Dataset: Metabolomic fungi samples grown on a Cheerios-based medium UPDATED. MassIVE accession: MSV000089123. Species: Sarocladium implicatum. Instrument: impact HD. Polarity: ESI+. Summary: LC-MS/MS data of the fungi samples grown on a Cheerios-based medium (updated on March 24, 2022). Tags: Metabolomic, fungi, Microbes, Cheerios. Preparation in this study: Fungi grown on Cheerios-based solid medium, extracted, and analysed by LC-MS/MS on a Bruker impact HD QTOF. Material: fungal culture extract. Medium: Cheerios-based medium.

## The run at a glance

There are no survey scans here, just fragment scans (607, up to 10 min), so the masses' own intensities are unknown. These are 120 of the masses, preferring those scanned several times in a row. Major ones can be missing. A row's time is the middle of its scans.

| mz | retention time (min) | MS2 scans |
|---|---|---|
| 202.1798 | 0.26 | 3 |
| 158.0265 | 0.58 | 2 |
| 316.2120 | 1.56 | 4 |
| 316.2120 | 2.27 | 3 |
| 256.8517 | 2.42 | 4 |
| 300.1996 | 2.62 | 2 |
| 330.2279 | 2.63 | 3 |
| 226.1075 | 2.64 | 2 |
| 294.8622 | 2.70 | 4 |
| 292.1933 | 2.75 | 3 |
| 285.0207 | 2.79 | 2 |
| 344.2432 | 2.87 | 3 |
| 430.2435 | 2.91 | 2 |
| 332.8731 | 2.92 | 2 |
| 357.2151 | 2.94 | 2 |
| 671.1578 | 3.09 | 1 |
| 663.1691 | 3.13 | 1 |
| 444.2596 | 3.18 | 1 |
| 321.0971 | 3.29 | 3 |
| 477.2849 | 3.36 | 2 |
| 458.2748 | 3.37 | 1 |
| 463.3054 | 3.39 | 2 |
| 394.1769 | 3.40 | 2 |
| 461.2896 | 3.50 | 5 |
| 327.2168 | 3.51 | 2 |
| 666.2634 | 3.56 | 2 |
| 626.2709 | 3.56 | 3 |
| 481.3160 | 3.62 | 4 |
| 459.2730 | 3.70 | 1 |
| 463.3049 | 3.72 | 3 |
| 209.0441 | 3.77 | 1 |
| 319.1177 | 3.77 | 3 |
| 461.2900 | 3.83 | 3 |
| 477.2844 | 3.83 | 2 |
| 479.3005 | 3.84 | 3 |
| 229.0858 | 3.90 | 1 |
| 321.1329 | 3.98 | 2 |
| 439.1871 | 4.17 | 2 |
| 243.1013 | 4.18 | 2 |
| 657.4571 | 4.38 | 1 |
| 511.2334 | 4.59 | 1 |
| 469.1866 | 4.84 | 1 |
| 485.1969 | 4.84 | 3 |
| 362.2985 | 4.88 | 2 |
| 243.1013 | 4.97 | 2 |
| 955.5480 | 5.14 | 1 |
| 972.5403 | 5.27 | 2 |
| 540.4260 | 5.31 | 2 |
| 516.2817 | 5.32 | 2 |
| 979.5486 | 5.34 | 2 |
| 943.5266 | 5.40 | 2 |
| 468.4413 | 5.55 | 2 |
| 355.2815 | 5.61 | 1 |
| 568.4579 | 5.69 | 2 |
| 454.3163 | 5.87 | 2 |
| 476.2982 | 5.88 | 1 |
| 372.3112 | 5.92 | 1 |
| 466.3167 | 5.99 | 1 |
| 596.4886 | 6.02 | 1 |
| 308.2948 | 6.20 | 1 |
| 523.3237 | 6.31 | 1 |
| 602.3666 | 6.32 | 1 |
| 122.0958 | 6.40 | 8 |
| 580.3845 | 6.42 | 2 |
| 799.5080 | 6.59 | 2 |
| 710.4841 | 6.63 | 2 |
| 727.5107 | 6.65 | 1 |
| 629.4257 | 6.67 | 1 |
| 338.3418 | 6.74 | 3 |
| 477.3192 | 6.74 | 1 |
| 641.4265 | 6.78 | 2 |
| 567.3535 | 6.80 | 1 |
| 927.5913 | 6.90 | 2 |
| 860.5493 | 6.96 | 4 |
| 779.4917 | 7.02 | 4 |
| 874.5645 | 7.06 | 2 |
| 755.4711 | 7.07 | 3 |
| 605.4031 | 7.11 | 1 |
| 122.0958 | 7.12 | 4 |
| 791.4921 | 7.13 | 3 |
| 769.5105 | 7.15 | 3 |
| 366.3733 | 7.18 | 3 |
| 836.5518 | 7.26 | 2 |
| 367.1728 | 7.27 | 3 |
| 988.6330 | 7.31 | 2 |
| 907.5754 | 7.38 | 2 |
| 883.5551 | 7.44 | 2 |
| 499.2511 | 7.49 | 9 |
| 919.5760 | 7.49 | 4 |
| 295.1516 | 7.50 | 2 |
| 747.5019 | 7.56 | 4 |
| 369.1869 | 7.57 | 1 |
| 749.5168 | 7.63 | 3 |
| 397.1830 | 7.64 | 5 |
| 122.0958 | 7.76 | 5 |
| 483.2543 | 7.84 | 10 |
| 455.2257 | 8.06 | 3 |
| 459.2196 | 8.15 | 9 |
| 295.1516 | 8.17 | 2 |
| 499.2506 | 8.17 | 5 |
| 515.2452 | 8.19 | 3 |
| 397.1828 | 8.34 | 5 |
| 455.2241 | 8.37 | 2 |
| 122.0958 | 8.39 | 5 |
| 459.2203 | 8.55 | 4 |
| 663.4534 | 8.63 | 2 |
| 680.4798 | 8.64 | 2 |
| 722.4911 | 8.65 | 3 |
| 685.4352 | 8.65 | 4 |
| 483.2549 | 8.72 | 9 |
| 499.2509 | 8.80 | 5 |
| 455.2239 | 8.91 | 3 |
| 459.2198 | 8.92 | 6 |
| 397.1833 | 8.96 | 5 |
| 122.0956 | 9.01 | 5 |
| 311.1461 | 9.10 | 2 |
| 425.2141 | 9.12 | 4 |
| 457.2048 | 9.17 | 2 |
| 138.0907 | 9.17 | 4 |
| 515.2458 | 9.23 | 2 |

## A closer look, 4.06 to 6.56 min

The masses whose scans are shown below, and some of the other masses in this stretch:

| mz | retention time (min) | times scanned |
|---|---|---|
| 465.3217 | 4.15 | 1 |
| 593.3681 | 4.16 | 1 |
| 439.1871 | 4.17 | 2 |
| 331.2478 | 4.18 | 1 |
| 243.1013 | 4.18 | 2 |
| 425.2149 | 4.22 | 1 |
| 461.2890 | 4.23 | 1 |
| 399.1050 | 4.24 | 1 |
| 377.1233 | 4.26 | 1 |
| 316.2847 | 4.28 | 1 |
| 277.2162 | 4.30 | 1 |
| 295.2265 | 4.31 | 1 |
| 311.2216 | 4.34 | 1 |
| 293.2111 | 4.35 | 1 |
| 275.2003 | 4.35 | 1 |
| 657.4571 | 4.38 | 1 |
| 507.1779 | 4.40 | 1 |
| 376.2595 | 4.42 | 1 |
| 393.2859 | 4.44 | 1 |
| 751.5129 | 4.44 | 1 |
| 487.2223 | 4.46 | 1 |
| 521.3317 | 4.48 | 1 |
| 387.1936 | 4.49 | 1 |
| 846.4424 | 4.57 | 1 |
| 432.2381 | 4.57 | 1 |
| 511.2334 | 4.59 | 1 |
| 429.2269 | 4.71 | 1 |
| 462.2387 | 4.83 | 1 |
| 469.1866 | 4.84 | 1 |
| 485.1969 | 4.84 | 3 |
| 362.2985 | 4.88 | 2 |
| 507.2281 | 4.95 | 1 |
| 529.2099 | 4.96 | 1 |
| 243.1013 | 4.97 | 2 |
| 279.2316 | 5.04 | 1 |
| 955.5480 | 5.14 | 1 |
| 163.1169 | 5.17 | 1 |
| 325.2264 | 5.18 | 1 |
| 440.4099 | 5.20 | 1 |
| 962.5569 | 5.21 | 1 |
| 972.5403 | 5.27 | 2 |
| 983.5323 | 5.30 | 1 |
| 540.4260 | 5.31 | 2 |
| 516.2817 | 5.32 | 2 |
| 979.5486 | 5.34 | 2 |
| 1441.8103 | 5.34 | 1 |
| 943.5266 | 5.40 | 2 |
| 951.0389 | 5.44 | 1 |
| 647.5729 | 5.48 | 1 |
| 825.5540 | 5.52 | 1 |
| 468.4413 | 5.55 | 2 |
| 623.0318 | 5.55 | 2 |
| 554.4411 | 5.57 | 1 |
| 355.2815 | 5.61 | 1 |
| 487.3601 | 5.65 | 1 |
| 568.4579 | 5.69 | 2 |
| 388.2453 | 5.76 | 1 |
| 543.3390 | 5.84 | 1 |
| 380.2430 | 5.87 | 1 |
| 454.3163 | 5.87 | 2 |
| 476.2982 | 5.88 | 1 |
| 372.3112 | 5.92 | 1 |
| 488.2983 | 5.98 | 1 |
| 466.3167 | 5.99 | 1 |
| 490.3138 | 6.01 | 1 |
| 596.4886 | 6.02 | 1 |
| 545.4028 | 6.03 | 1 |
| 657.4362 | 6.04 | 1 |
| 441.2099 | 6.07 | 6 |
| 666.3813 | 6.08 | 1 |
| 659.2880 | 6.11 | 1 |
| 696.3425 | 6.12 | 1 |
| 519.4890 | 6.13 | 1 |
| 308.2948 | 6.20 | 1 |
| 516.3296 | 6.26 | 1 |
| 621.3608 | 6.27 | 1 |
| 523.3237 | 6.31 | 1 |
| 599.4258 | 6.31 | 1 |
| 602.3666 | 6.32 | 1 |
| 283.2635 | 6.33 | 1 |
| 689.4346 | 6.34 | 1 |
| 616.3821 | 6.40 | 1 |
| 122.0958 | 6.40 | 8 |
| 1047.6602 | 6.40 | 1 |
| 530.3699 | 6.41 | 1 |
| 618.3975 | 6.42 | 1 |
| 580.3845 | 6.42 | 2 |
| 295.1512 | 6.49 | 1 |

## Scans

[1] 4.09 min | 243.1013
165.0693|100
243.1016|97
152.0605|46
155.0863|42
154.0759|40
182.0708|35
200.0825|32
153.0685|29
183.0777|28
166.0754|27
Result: Likely formula C15H14O3 ([M+H]+, ion C15H15O3+). Class: Kavalactones.
Chance of each structure for C15H14O3 [M+H]+: Penstyrylpyrone, COc1cc(C=Cc2ccccc2)oc(=O)c1C (0.48); 5-methoxy-7-[(E)-2-phenylethenyl]-3H-oxepin-2-one, COC1=CCC(=O)OC(C=Cc2ccccc2)=C1 (0.05); something else (0.47)
Peak assignments: 243.1016 C15H15O3+ precursor; 200.0825 C13H12O2+•; 182.0708 C13H10O+•; 165.0693 C13H9+ loss of C2H6O3; 153.0685 C12H9+ loss of C3H6O3; 152.0605 C12H8+•

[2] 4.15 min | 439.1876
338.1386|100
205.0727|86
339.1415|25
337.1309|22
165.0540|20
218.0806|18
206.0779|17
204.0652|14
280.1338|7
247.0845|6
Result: Neutral formula C24H26N2O6 ([M+H]+); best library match Brasiliamide A, SMILES c1(CC(=O)CN(C(C)=O)C(=CNC(C)=O)Cc2cc(OC)c3c(c2)OCO3)ccccc1.
Peak assignments: 338.1386 C20H20NO4+; 337.1309 C23H17N2O+; 280.1338 C18H18NO2+; 247.0845 C16H11N2O+; 218.0806 C12H12NO3+; 205.0727 C11H11NO3+•; 204.0652 C11H10NO3+; 165.0540 C9H9O3+

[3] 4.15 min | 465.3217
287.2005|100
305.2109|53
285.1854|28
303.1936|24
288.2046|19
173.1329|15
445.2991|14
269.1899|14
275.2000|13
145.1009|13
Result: Tentative composition C27H45O6+.
Peak assignments: 305.2109 C19H29O3+; 303.1936 C19H27O3+; 287.2005 C19H27O2+; 275.2000 C18H27O2+; 173.1329 C13H17+; 145.1009 C11H13+

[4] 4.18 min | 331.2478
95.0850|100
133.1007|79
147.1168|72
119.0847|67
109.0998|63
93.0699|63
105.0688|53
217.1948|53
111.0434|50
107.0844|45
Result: Likely formula C18H34O5 ([M+H]+, ion C18H35O5+).
Peak assignments: 217.1948 C16H25+; 147.1168 C11H15+; 133.1007 C10H13+; 119.0847 C9H11+; 111.0434 C6H7O2+; 109.0998 C8H13+; 107.0844 C8H11+; 105.0688 C8H9+; 95.0850 C7H11+; 93.0699 C7H9+

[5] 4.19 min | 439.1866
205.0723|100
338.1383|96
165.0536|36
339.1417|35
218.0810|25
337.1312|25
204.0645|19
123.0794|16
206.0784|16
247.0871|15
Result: Likely COc1cc(CC(=CNC(C)=O)N(CC(=O)Cc2ccccc2)C(C)=O)cc2c1OCO2 (C24H26N2O6, [M+H]+). Class: Benzodioxoles.
Chance of each structure for C24H26N2O6 [M+H]+: COc1cc(CC(=CNC(C)=O)N(CC(=O)Cc2ccccc2)C(C)=O)cc2c1OCO2 (0.76); something else (0.24)
Peak assignments: 338.1383 C20H20NO4+; 337.1312 C23H17N2O+; 247.0871 C16H11N2O+; 218.0810 C12H12NO3+; 205.0723 C11H11NO3+•; 204.0645 C11H10NO3+; 165.0536 C9H9O3+

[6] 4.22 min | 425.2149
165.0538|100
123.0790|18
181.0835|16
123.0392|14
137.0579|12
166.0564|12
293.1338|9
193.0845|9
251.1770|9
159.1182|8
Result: Tentative composition C20H34NaO8+. Another ion of the same compound would help confirm this.
Peak assignments: 293.1338 C14H22NaO5+; 193.0845 C11H13O3+; 181.0835 C8H14NaO3+; 165.0538 C9H9O3+

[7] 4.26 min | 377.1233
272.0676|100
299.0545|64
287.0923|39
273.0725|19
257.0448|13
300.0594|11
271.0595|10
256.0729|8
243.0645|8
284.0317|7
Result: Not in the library, but it fragments like methyl asterrate (COC(=O)c1cc(O)cc(OC)c1Oc1cc(C)cc(O)c1C(=O)OC) offset by +14.0157 = +CH2. 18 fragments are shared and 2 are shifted. Formula C19H20O8, [M+H]+. Reads as one more CH2 (methylated form or homolog).
Peak assignments: 299.0545 C16H11O6+; 287.0923 C16H15O5+ loss of C3H6O3; 272.0676 C15H12O5+•; 271.0595 C15H11O5+; 257.0448 C14H9O5+; 243.0645 C14H11O4+

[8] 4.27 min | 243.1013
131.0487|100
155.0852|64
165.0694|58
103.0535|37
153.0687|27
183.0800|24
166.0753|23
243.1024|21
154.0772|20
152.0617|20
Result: Level 3: related to the [M+H]+ ion of Desmethoxyyangonin, COc1cc(C=Cc2ccccc2)oc(=O)c1, with +CH2 (+14.0157 Da). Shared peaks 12, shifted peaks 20. Formula C15H14O3, [M+H]+. Likely change: one more CH2 (methylated form or homolog). The link is tentative.
Peak assignments: 243.1024 C15H15O3+ precursor; 183.0800 C13H11O+ loss of C2H4O2; 165.0694 C13H9+ loss of C2H6O3; 155.0852 C12H11+ loss of C3H4O3; 154.0772 C12H10+•; 153.0687 C12H9+ loss of C3H6O3; 152.0617 C12H8+•; 131.0487 C9H7O+; 103.0535 C8H7+

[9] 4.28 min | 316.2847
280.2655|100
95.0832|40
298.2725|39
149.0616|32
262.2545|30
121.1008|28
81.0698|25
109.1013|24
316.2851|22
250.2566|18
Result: Tentative composition C18H38NO3+.

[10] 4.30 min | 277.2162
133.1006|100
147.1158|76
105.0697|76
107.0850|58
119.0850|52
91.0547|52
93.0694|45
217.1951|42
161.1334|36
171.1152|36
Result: Composition C18H29O2+; not identified further.
Peak assignments: 217.1951 C16H25+ loss of C2H4O2; 147.1158 C11H15+; 133.1006 C10H13+; 119.0850 C9H11+; 107.0850 C8H11+; 105.0697 C8H9+; 93.0694 C7H9+; 91.0547 C7H7+

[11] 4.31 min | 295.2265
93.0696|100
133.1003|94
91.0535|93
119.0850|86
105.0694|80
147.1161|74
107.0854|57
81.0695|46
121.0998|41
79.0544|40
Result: Composition C18H31O3+; not identified further.
Peak assignments: 147.1161 C11H15+; 133.1003 C10H13+; 121.0998 C9H13+; 119.0850 C9H11+; 107.0854 C8H11+; 105.0694 C8H9+; 93.0696 C7H9+; 91.0535 C7H7+; 81.0695 C6H9+; 79.0544 C6H7+

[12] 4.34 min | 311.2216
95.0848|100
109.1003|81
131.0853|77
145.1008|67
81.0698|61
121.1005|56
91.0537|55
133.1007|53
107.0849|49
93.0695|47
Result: Composition C18H31O4+; not identified further.
Peak assignments: 145.1008 C11H13+; 133.1007 C10H13+; 131.0853 C10H11+; 121.1005 C9H13+; 109.1003 C8H13+; 107.0849 C8H11+; 95.0848 C7H11+; 93.0695 C7H9+; 91.0537 C7H7+; 81.0698 C6H9+

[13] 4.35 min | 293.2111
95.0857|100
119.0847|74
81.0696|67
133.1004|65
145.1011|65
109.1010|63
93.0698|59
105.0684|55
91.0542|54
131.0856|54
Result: Tentative composition C18H29O3+.
Peak assignments: 145.1011 C11H13+; 133.1004 C10H13+; 131.0856 C10H11+; 119.0847 C9H11+; 109.1010 C8H13+; 105.0684 C8H9+; 95.0857 C7H11+; 93.0698 C7H9+; 91.0542 C7H7+; 81.0696 C6H9+

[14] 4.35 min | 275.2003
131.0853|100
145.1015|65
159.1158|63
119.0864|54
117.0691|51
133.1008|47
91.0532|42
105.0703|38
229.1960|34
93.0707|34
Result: Composition C18H27O2+; not identified further. Possibly formed in the source.
Peak assignments: 229.1960 C17H25+ loss of CH2O2; 159.1158 C12H15+; 145.1015 C11H13+; 133.1008 C10H13+; 131.0853 C10H11+; 117.0691 C9H9+; 105.0703 C8H9+; 93.0707 C7H9+; 91.0532 C7H7+

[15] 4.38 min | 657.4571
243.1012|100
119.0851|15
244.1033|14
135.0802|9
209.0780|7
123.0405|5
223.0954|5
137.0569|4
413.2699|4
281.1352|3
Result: Likely formula C18H32O5 ([2M+H]+, ion C36H65O10+). Another ion of the same compound would help confirm this.
Peak assignments: 243.1012 C15H15O3+; 223.0954 C12H15O4+; 135.0802 C9H11O+; 119.0851 C9H11+

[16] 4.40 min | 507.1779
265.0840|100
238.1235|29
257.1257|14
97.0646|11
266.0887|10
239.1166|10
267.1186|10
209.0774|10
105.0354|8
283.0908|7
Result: Unknown.

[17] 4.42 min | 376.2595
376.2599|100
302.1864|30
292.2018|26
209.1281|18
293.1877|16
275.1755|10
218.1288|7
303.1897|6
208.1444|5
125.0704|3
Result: Likely CC(C)(C)C(=O)Nc1cc(NC(=O)C(C)(C)C)cc(NC(=O)C(C)(C)C)c1 (C21H33N3O3, [M+H]+). Class: Benzene and substituted derivatives.
Chance of each structure for C21H33N3O3 [M+H]+: CC(C)(C)C(=O)Nc1cc(NC(=O)C(C)(C)C)cc(NC(=O)C(C)(C)C)c1 (0.71); something else (0.29)
Peak assignments: 376.2599 C21H34N3O3+ precursor; 302.1864 C17H24N3O2+ loss of C4H10O; 292.2018 C16H26N3O2+ loss of C5H8O; 275.1755 C16H23N2O2+; 218.1288 C12H16N3O+; 209.1281 C11H17N2O2+; 208.1444 C11H18N3O+; 125.0704 C6H9N2O+

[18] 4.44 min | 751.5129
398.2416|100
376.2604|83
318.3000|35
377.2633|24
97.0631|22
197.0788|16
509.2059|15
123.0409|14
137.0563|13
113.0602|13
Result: Elutes with scan 17, and together they fit one molecule, C21H33N3O3, as [M+H]+ there and [2M+H]+ here. Tentatively CC(C)(C)C(=O)Nc1cc(NC(=O)C(C)(C)C)cc(NC(=O)C(C)(C)C)c1 (C21H33N3O3, [2M+H]+). Another ion of the same compound would help confirm this.
Peak assignments: 398.2416 C23H32N3O3+; 318.3000 C18H40NO3+; 113.0602 C6H9O2+

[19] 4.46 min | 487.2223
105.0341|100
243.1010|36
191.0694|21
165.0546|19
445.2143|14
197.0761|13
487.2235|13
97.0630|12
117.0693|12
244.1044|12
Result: Tentative composition C29H31N2O5+.
Chance of each structure for C29H30N2O5 [M+H]+: Chrysosporazine D, COc1cc(CC2CN(C(C)=O)C(Cc3ccccc3)CN2C(=O)c2ccccc2)cc2c1OCO2 (0.20); Chrysosporazine U, COc1cc(CC2CN(C(=O)c3ccccc3)C(Cc3ccccc3)CN2C(C)=O)cc2c1OCO2 (0.12); something else (0.68)
Peak assignments: 487.2235 C29H31N2O5+ precursor; 243.1010 C15H15O3+; 191.0694 C11H11O3+; 165.0546 C9H9O3+; 117.0693 C9H9+; 105.0341 C7H5O+

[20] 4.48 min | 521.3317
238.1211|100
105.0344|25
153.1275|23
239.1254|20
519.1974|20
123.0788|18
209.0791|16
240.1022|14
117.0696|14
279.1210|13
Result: Small ions: 153.1275 C10H17O+, 117.0696 C9H9+.

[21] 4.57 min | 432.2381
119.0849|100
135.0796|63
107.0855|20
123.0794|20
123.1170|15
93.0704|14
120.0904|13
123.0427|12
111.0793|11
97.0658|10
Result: Tentative composition C24H34NO6+.
Peak assignments: 135.0796 C9H11O+; 123.1170 C9H15+; 119.0849 C9H11+; 111.0793 C7H11O+; 107.0855 C8H11+; 93.0704 C7H9+

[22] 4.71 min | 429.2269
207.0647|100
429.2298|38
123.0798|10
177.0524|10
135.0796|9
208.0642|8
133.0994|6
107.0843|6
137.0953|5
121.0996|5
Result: Tentative composition C25H33O6+.
Peak assignments: 429.2298 C25H33O6+ precursor; 207.0647 C11H11O4+; 137.0953 C9H13O+; 135.0796 C9H11O+; 121.0996 C9H13+; 107.0843 C8H11+

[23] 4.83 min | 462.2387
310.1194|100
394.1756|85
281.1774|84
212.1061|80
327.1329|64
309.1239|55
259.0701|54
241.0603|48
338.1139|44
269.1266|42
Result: Likely formula C27H31N3O4 ([M+H]+, ion C27H32N3O4+).
Chance of each structure for C27H31N3O4 [M+H]+: COc1ccc2c3c(n(CC=C(C)C)c2c1)C(C=C(C)C)N1C(=O)C2CCCN2C(=O)C1=C3O (in silico) (0.07); COc1ccc2c3c(n(C(C)=C(C)C)c2c1)C(C=C(C)C)N1C(=O)C2CCCN2C(=O)C1C3=O (in silico) (0.03); something else (0.90)
Peak assignments: 394.1756 C22H24N3O4+ loss of C5H8; 338.1139 C18H16N3O4+; 327.1329 C18H19N2O4+; 309.1239 C18H17N2O3+; 281.1774 C19H23NO+•; 269.1266 C16H17N2O2+; 259.0701 C13H11N2O4+; 241.0603 C13H9N2O3+; 212.1061 C14H14NO+

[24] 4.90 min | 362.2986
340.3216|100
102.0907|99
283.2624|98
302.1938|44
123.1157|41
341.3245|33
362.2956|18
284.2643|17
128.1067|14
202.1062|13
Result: No annotation.

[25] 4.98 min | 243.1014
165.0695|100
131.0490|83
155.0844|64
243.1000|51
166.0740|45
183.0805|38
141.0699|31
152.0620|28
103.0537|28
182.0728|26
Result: Composition C15H15O3+; not identified further. Class: Kavalactones.
Peak assignments: 243.1000 C15H15O3+ precursor; 183.0805 C13H11O+ loss of C2H4O2; 182.0728 C13H10O+•; 165.0695 C13H9+ loss of C2H6O3; 155.0844 C12H11+ loss of C3H4O3; 152.0620 C12H8+•; 141.0699 C11H9+; 131.0490 C9H7O+; 103.0537 C8H7+

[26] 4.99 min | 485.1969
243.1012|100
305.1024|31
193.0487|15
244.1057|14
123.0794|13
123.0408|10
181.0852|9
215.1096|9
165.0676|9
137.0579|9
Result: Tentative composition C30H29O6+. Another ion of the same compound would help confirm this.
Peak assignments: 305.1024 C16H17O6+; 243.1012 C15H15O3+; 193.0487 C10H9O4+; 181.0852 C10H13O3+

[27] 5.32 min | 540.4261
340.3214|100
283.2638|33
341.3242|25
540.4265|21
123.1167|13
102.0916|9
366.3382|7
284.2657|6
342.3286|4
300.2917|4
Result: Likely formula C31H57NO6 ([M+H]+, ion C31H58NO6+). Class: Fatty Acyls.
Chance of each structure for C31H57NO6 [M+H]+: CCCCCCCCCCCCCCCC(=O)OCCN1C(C)(C)CC(OC(=O)CCC(=O)O)CC1(C)C (in silico) (0.23); something else (0.77)
Peak assignments: 540.4265 C31H58NO6+ precursor; 366.3382 C23H44NO2+; 340.3214 C21H42NO2+; 283.2638 C18H35O2+; 123.1167 C9H15+; 102.0916 C5H12NO+

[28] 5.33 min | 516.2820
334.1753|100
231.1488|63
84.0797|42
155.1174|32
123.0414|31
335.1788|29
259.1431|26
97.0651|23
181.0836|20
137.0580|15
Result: Small ions: 97.0651 C6H9O+, 84.0797 C5H10N+.

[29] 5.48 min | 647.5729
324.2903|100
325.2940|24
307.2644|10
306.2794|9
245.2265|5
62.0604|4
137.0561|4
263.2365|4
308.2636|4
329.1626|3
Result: Tentative composition C43H76NaO2+. The call may need more than this one scan. Much of the strong signal is not assigned to this ion.

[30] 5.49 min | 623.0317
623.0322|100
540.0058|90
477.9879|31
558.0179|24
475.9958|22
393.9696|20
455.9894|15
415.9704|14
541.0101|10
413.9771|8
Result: No annotation.

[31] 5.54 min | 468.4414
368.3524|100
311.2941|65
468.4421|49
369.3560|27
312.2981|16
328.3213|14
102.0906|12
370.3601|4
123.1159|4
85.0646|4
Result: [M+H]+ of C29H57NO3; a weak lead is CCCCCCCCCCCCCCCCCC(=O)OCCN1C(C)(C)CC(O)CC1(C)C or something close to it. Class: Fatty Acyls.
Peak assignments: 468.4421 C29H58NO3+ precursor; 368.3524 C23H46NO2+; 328.3213 C20H42NO2+; 311.2941 C20H39O2+; 102.0906 C5H12NO+

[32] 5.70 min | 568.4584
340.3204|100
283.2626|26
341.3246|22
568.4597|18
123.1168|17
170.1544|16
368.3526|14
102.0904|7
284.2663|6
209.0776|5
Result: Likely formula C33H61NO6 ([M+H]+, ion C33H62NO6+). A better scan would help confirm this.
Chance of each structure for C33H61NO6 [M+H]+: CCCCCCCCCCCCCCCCCC(=O)OCCN1C(C)(C)CC(OC(=O)CCC(=O)O)CC1(C)C (in silico) (0.16); something else (0.84)
Peak assignments: 568.4597 C33H62NO6+ precursor; 368.3526 C23H46NO2+; 340.3204 C21H42NO2+; 283.2626 C18H35O2+; 170.1544 C10H20NO+; 123.1168 C9H15+; 102.0904 C5H12NO+

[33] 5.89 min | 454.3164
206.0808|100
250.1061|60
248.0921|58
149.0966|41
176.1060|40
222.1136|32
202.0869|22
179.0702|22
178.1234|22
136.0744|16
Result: Tentative composition C25H44NO6+. Another ion of the same compound would help confirm this.
Peak assignments: 248.0921 C13H14NO4+; 206.0808 C11H12NO3+; 202.0869 C12H12NO2+; 179.0702 C10H11O3+; 178.1234 C11H16NO+; 176.1060 C11H14NO+; 149.0966 C10H13O+; 136.0744 C8H10NO+

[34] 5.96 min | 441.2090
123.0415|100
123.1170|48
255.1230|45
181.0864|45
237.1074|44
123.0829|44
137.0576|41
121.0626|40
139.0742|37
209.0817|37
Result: Tentative composition C22H33O9+. A better scan would help confirm this.

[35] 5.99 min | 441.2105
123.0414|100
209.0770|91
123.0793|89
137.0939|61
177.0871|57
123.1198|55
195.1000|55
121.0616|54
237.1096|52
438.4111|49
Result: Tentative composition C22H33O9+. A better scan would help confirm this.

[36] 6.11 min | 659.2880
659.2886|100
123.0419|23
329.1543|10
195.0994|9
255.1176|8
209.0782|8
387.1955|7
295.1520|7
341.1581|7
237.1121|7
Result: Tentative formulas, best first: C29H48NaO15+ 0.09.

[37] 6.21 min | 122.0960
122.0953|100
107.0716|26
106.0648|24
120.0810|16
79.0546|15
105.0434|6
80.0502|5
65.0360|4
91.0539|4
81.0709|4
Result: Composition C8H12N+; not identified further.
Peak assignments: 122.0953 C8H12N+ precursor; 107.0716 C7H9N+•; 106.0648 C7H8N+ loss of CH4; 91.0539 C7H7+ loss of CH5N; 80.0502 C5H6N+ loss of C3H6; 79.0546 C6H7+ loss of C2H5N

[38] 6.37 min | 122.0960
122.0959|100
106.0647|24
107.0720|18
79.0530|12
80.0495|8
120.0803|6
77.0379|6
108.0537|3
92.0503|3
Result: Composition C8H12N+; not identified further. Class: Pyridines and derivatives.
Peak assignments: 122.0959 C8H12N+ precursor; 107.0720 C7H9N+•; 106.0647 C7H8N+ loss of CH4; 92.0503 C6H6N+ loss of C2H6; 80.0495 C5H6N+ loss of C3H6; 79.0530 C6H7+ loss of C2H5N; 77.0379 C6H5+ loss of C2H7N

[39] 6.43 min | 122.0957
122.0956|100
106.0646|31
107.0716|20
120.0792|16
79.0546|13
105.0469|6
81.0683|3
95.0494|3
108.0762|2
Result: Likely formula C8H11N ([M+H]+, ion C8H12N+).
Chance of each structure for C8H11N [M+H]+: 2,4,6-Trimethylpyridine, Cc1cc(C)nc(C)c1 (0.21); 3,5-Xylidine, Cc1cc(C)cc(N)c1 (0.04); 2,3-Xylidine, Cc1cccc(N)c1C (0.03); 2,4-Dimethylaniline, Cc1ccc(N)c(C)c1 (0.03); something else (0.69)
Peak assignments: 122.0956 C8H12N+ precursor; 107.0716 C7H9N+•; 106.0646 C7H8N+ loss of CH4; 79.0546 C6H7+ loss of C2H5N

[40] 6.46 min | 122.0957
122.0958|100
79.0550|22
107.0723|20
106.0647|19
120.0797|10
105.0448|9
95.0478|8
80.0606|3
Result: Likely formula C8H11N ([M+H]+, ion C8H12N+). Class: Pyridines and derivatives.
Chance of each structure for C8H11N [M+H]+: 2,4,6-Trimethylpyridine, Cc1cc(C)nc(C)c1 (0.38); 2,3,6-trimethylpyridine, Cc1ccc(C)c(C)n1 (0.04); something else (0.58)
Peak assignments: 122.0958 C8H12N+ precursor; 107.0723 C7H9N+•; 106.0647 C7H8N+ loss of CH4; 79.0550 C6H7+ loss of C2H5N

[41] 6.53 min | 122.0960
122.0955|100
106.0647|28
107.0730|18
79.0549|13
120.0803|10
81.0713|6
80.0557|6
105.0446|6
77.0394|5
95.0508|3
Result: Likely formula C8H11N ([M+H]+, ion C8H12N+).
Chance of each structure for C8H11N [M+H]+: 2,4,6-Trimethylpyridine, Cc1cc(C)nc(C)c1 (0.21); 3,5-Xylidine, Cc1cc(C)cc(N)c1 (0.04); 2,3-Xylidine, Cc1cccc(N)c1C (0.03); 2,4-Dimethylaniline, Cc1ccc(N)c(C)c1 (0.03); something else (0.69)
Peak assignments: 122.0955 C8H12N+ precursor; 107.0730 C7H9N+•; 106.0647 C7H8N+ loss of CH4; 79.0549 C6H7+ loss of C2H5N; 77.0394 C6H5+ loss of C2H7N

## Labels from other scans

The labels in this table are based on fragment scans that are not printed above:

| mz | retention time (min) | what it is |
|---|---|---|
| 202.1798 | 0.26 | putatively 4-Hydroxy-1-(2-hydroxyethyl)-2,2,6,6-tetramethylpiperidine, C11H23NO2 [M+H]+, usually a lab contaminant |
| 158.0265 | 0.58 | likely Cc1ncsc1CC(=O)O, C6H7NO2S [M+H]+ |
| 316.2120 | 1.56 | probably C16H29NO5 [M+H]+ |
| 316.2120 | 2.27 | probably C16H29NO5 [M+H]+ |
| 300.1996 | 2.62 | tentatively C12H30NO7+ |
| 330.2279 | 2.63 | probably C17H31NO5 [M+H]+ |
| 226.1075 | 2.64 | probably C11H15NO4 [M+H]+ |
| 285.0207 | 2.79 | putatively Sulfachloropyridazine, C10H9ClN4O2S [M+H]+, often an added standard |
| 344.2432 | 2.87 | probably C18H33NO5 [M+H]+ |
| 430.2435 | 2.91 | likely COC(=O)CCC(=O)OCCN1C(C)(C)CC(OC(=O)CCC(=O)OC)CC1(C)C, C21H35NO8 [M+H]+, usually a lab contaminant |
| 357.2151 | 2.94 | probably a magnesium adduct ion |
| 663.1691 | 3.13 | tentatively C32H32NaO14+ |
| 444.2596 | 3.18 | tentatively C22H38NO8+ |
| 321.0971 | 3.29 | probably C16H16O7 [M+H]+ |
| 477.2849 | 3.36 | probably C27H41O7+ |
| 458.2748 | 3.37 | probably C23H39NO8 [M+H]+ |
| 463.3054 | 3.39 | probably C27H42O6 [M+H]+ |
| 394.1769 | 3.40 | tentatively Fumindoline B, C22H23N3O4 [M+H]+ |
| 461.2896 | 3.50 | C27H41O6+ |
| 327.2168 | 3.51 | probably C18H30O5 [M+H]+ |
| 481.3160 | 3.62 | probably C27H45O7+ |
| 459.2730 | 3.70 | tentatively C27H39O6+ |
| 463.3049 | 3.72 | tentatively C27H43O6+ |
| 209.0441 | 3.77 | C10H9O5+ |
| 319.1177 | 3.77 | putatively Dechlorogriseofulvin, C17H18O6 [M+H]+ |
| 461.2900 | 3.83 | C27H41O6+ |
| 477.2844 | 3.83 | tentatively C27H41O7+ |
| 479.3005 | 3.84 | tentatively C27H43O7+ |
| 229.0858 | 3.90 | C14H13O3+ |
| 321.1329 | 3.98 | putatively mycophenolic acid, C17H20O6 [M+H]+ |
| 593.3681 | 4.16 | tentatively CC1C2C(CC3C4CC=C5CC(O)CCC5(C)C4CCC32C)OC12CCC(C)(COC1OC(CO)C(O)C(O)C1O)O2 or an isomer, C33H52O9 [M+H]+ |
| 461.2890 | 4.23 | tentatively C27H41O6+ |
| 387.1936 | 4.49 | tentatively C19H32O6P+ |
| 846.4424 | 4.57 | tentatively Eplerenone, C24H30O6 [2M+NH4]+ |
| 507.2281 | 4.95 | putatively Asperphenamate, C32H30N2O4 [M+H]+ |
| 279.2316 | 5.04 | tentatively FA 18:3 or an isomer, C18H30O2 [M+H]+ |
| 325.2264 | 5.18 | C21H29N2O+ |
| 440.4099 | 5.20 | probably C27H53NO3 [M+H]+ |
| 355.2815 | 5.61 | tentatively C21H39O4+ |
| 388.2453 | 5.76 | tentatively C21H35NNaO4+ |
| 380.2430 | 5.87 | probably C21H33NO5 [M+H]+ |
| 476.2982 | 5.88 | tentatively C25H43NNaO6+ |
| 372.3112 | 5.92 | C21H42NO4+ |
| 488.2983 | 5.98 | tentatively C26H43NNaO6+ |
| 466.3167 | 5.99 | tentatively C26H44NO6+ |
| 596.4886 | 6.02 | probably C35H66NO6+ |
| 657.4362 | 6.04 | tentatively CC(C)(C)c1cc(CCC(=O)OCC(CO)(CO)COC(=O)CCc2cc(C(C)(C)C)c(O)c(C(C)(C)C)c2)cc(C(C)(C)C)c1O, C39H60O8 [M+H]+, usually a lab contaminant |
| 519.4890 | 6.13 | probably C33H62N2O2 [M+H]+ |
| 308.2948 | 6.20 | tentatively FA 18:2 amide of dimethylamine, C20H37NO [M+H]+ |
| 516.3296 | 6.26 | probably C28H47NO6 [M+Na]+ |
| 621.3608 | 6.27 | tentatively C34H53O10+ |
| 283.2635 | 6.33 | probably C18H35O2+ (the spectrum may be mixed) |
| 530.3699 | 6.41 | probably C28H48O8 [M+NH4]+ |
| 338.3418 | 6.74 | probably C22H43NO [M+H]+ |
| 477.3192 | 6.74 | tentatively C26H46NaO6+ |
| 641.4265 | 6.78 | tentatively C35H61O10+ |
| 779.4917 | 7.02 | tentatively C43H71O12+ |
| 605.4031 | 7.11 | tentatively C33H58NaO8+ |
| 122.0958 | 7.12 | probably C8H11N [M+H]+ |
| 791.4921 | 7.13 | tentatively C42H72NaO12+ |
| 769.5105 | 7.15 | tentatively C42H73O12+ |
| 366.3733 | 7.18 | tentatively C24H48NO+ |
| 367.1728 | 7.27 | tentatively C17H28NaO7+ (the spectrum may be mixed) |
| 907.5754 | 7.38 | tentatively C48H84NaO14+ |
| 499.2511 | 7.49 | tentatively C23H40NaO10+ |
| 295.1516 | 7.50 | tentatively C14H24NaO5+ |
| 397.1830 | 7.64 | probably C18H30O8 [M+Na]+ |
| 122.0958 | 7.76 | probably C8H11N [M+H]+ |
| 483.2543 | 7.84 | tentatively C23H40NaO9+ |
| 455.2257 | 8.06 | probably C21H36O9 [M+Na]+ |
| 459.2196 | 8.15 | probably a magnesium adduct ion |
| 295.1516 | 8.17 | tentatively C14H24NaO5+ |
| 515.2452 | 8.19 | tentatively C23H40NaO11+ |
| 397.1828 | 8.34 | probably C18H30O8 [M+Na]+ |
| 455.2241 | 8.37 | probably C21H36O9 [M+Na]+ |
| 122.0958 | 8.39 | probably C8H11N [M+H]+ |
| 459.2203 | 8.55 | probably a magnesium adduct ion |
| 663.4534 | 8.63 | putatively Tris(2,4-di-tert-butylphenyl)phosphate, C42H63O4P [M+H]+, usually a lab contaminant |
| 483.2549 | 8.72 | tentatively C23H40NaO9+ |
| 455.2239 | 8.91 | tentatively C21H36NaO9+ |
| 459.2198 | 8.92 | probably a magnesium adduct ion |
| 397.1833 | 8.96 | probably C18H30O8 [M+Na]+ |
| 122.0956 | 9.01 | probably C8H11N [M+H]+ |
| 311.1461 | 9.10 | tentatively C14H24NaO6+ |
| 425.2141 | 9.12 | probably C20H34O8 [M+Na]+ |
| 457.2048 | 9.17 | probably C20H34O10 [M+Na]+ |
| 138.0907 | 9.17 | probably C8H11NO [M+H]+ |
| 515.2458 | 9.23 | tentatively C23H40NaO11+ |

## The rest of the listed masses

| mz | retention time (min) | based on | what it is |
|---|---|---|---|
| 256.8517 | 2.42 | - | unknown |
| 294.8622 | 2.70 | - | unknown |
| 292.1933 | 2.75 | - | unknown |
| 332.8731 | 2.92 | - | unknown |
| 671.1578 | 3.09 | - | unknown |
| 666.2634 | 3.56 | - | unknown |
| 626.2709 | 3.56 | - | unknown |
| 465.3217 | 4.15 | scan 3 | tentatively C27H45O6+ |
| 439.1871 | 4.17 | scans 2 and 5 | putatively Brasiliamide A, C24H26N2O6 [M+H]+ |
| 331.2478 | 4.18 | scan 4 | probably C18H34O5 [M+H]+ |
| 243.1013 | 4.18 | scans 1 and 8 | probably C15H14O3 [M+H]+ |
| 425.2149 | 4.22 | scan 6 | tentatively C20H34NaO8+ |
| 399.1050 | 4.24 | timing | probably [M+Na]+ of the molecule that gives 377.1233 (C19H20O8) |
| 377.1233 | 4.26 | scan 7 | probably C19H20O8 [M+H]+ |
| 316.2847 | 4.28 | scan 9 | tentatively C18H38NO3+ |
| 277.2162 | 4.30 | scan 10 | C18H29O2+ |
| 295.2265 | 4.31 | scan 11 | C18H31O3+ |
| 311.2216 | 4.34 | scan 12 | C18H31O4+ |
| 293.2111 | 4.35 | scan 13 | tentatively C18H29O3+ |
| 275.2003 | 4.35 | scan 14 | C18H27O2+ |
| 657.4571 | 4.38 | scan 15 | probably C18H32O5 [2M+H]+ |
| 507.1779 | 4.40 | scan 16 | unknown |
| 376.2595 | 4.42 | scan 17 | likely CC(C)(C)C(=O)Nc1cc(NC(=O)C(C)(C)C)cc(NC(=O)C(C)(C)C)c1, C21H33N3O3 [M+H]+, usually a lab contaminant |
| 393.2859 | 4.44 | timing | probably [M+NH4]+ of the molecule that gives 376.2595 (C21H33N3O3), usually a lab contaminant |
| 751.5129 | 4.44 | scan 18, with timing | probably [2M+H]+ of the molecule that gives 376.2595 (C21H33N3O3), usually a lab contaminant |
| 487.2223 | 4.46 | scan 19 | tentatively C29H31N2O5+ |
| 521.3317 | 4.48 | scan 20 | unknown |
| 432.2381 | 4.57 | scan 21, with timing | probably [M+NH4]+ of the molecule that gives 846.4424 (tentatively Eplerenone) |
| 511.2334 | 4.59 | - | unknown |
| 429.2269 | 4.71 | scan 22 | tentatively C25H33O6+ |
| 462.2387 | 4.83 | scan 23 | probably C27H31N3O4 [M+H]+ |
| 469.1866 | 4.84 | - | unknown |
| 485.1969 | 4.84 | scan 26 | tentatively C30H29O6+ |
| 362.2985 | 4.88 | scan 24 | unknown |
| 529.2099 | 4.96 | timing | probably [M+Na]+ of the molecule that gives 507.2281 (putatively Asperphenamate) |
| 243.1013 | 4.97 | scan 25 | C15H15O3+ |
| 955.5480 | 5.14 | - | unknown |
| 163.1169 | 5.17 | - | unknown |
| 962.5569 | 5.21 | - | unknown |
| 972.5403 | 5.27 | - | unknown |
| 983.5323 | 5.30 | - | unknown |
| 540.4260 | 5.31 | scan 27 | probably C31H57NO6 [M+H]+ |
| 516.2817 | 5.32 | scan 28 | unknown |
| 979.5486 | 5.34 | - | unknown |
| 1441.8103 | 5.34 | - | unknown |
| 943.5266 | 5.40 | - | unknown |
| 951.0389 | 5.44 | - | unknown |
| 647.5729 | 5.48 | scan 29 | tentatively C43H76NaO2+ (the spectrum may be mixed) |
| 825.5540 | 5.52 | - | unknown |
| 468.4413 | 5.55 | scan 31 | tentatively CCCCCCCCCCCCCCCCCC(=O)OCCN1C(C)(C)CC(O)CC1(C)C or an isomer, C29H57NO3 [M+H]+, usually a lab contaminant |
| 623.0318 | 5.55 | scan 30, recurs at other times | unknown (perhaps background, or a peak's tail) |
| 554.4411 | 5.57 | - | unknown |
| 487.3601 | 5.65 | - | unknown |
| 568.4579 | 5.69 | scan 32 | probably C33H61NO6 [M+H]+ |
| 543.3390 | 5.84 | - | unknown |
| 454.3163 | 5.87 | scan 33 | tentatively C25H44NO6+ |
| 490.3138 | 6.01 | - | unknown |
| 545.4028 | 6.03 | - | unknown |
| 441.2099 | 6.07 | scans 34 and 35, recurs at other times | tentatively C22H33O9+ (perhaps background, or a peak's tail) |
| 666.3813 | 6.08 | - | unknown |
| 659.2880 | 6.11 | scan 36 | unknown |
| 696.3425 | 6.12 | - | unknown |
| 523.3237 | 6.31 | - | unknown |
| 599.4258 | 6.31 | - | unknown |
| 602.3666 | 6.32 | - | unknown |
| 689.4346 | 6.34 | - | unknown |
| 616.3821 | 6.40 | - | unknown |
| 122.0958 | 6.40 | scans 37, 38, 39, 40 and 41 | probably C8H11N [M+H]+ |
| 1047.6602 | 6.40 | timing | probably [2M+Na]+ of the molecule that gives 530.3699 (C28H48O8) |
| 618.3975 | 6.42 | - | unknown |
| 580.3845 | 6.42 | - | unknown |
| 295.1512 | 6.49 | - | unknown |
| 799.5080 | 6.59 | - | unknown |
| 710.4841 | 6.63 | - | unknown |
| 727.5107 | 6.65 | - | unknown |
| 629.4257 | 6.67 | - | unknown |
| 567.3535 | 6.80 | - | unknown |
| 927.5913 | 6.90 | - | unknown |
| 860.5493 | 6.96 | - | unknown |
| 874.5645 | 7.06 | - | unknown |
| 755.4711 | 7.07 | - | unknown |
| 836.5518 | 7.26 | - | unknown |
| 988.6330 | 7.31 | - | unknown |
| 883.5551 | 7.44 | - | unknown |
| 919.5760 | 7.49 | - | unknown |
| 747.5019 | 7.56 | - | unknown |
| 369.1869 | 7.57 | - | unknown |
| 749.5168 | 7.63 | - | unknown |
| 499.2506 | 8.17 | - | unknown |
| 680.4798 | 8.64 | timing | probably [M+NH4]+ of the molecule that gives 663.4534 (putatively Tris(2,4-di-tert-butylphenyl)phosphate), usually a lab contaminant |
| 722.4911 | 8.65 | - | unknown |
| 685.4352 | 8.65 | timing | probably [M+Na]+ of the molecule that gives 663.4534 (putatively Tris(2,4-di-tert-butylphenyl)phosphate), usually a lab contaminant |
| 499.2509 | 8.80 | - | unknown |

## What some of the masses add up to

- At 4.26 min, 2 masses probably come from one molecule, C19H20O8: 377.1233 [M+H]+ and 399.1050 [M+Na]+.
- At 4.42 min, 3 masses probably come from one molecule, likely CC(C)(C)C(=O)Nc1cc(NC(=O)C(C)(C)C)cc(NC(=O)C(C)(C)C)c1 (C21H33N3O3), usually a lab contaminant: 376.2595 [M+H]+, 393.2859 [M+NH4]+ and 751.5129 [2M+H]+.
- At 4.57 min, 2 masses probably come from one molecule, tentatively Eplerenone (C24H30O6): 846.4424 [2M+NH4]+ and 432.2381 [M+NH4]+.
- At 4.95 min, 2 masses probably come from one molecule, putatively Asperphenamate (C32H30N2O4): 507.2281 [M+H]+ and 529.2099 [M+Na]+.
- At 6.41 min, 2 masses probably come from one molecule, C28H48O8: 530.3699 [M+NH4]+ and 1047.6602 [2M+Na]+.
- At 8.63 min, 3 masses probably come from one molecule, putatively Tris(2,4-di-tert-butylphenyl)phosphate (C42H63O4P), usually a lab contaminant: 663.4534 [M+H]+, 685.4352 [M+Na]+ and 680.4798 [M+NH4]+.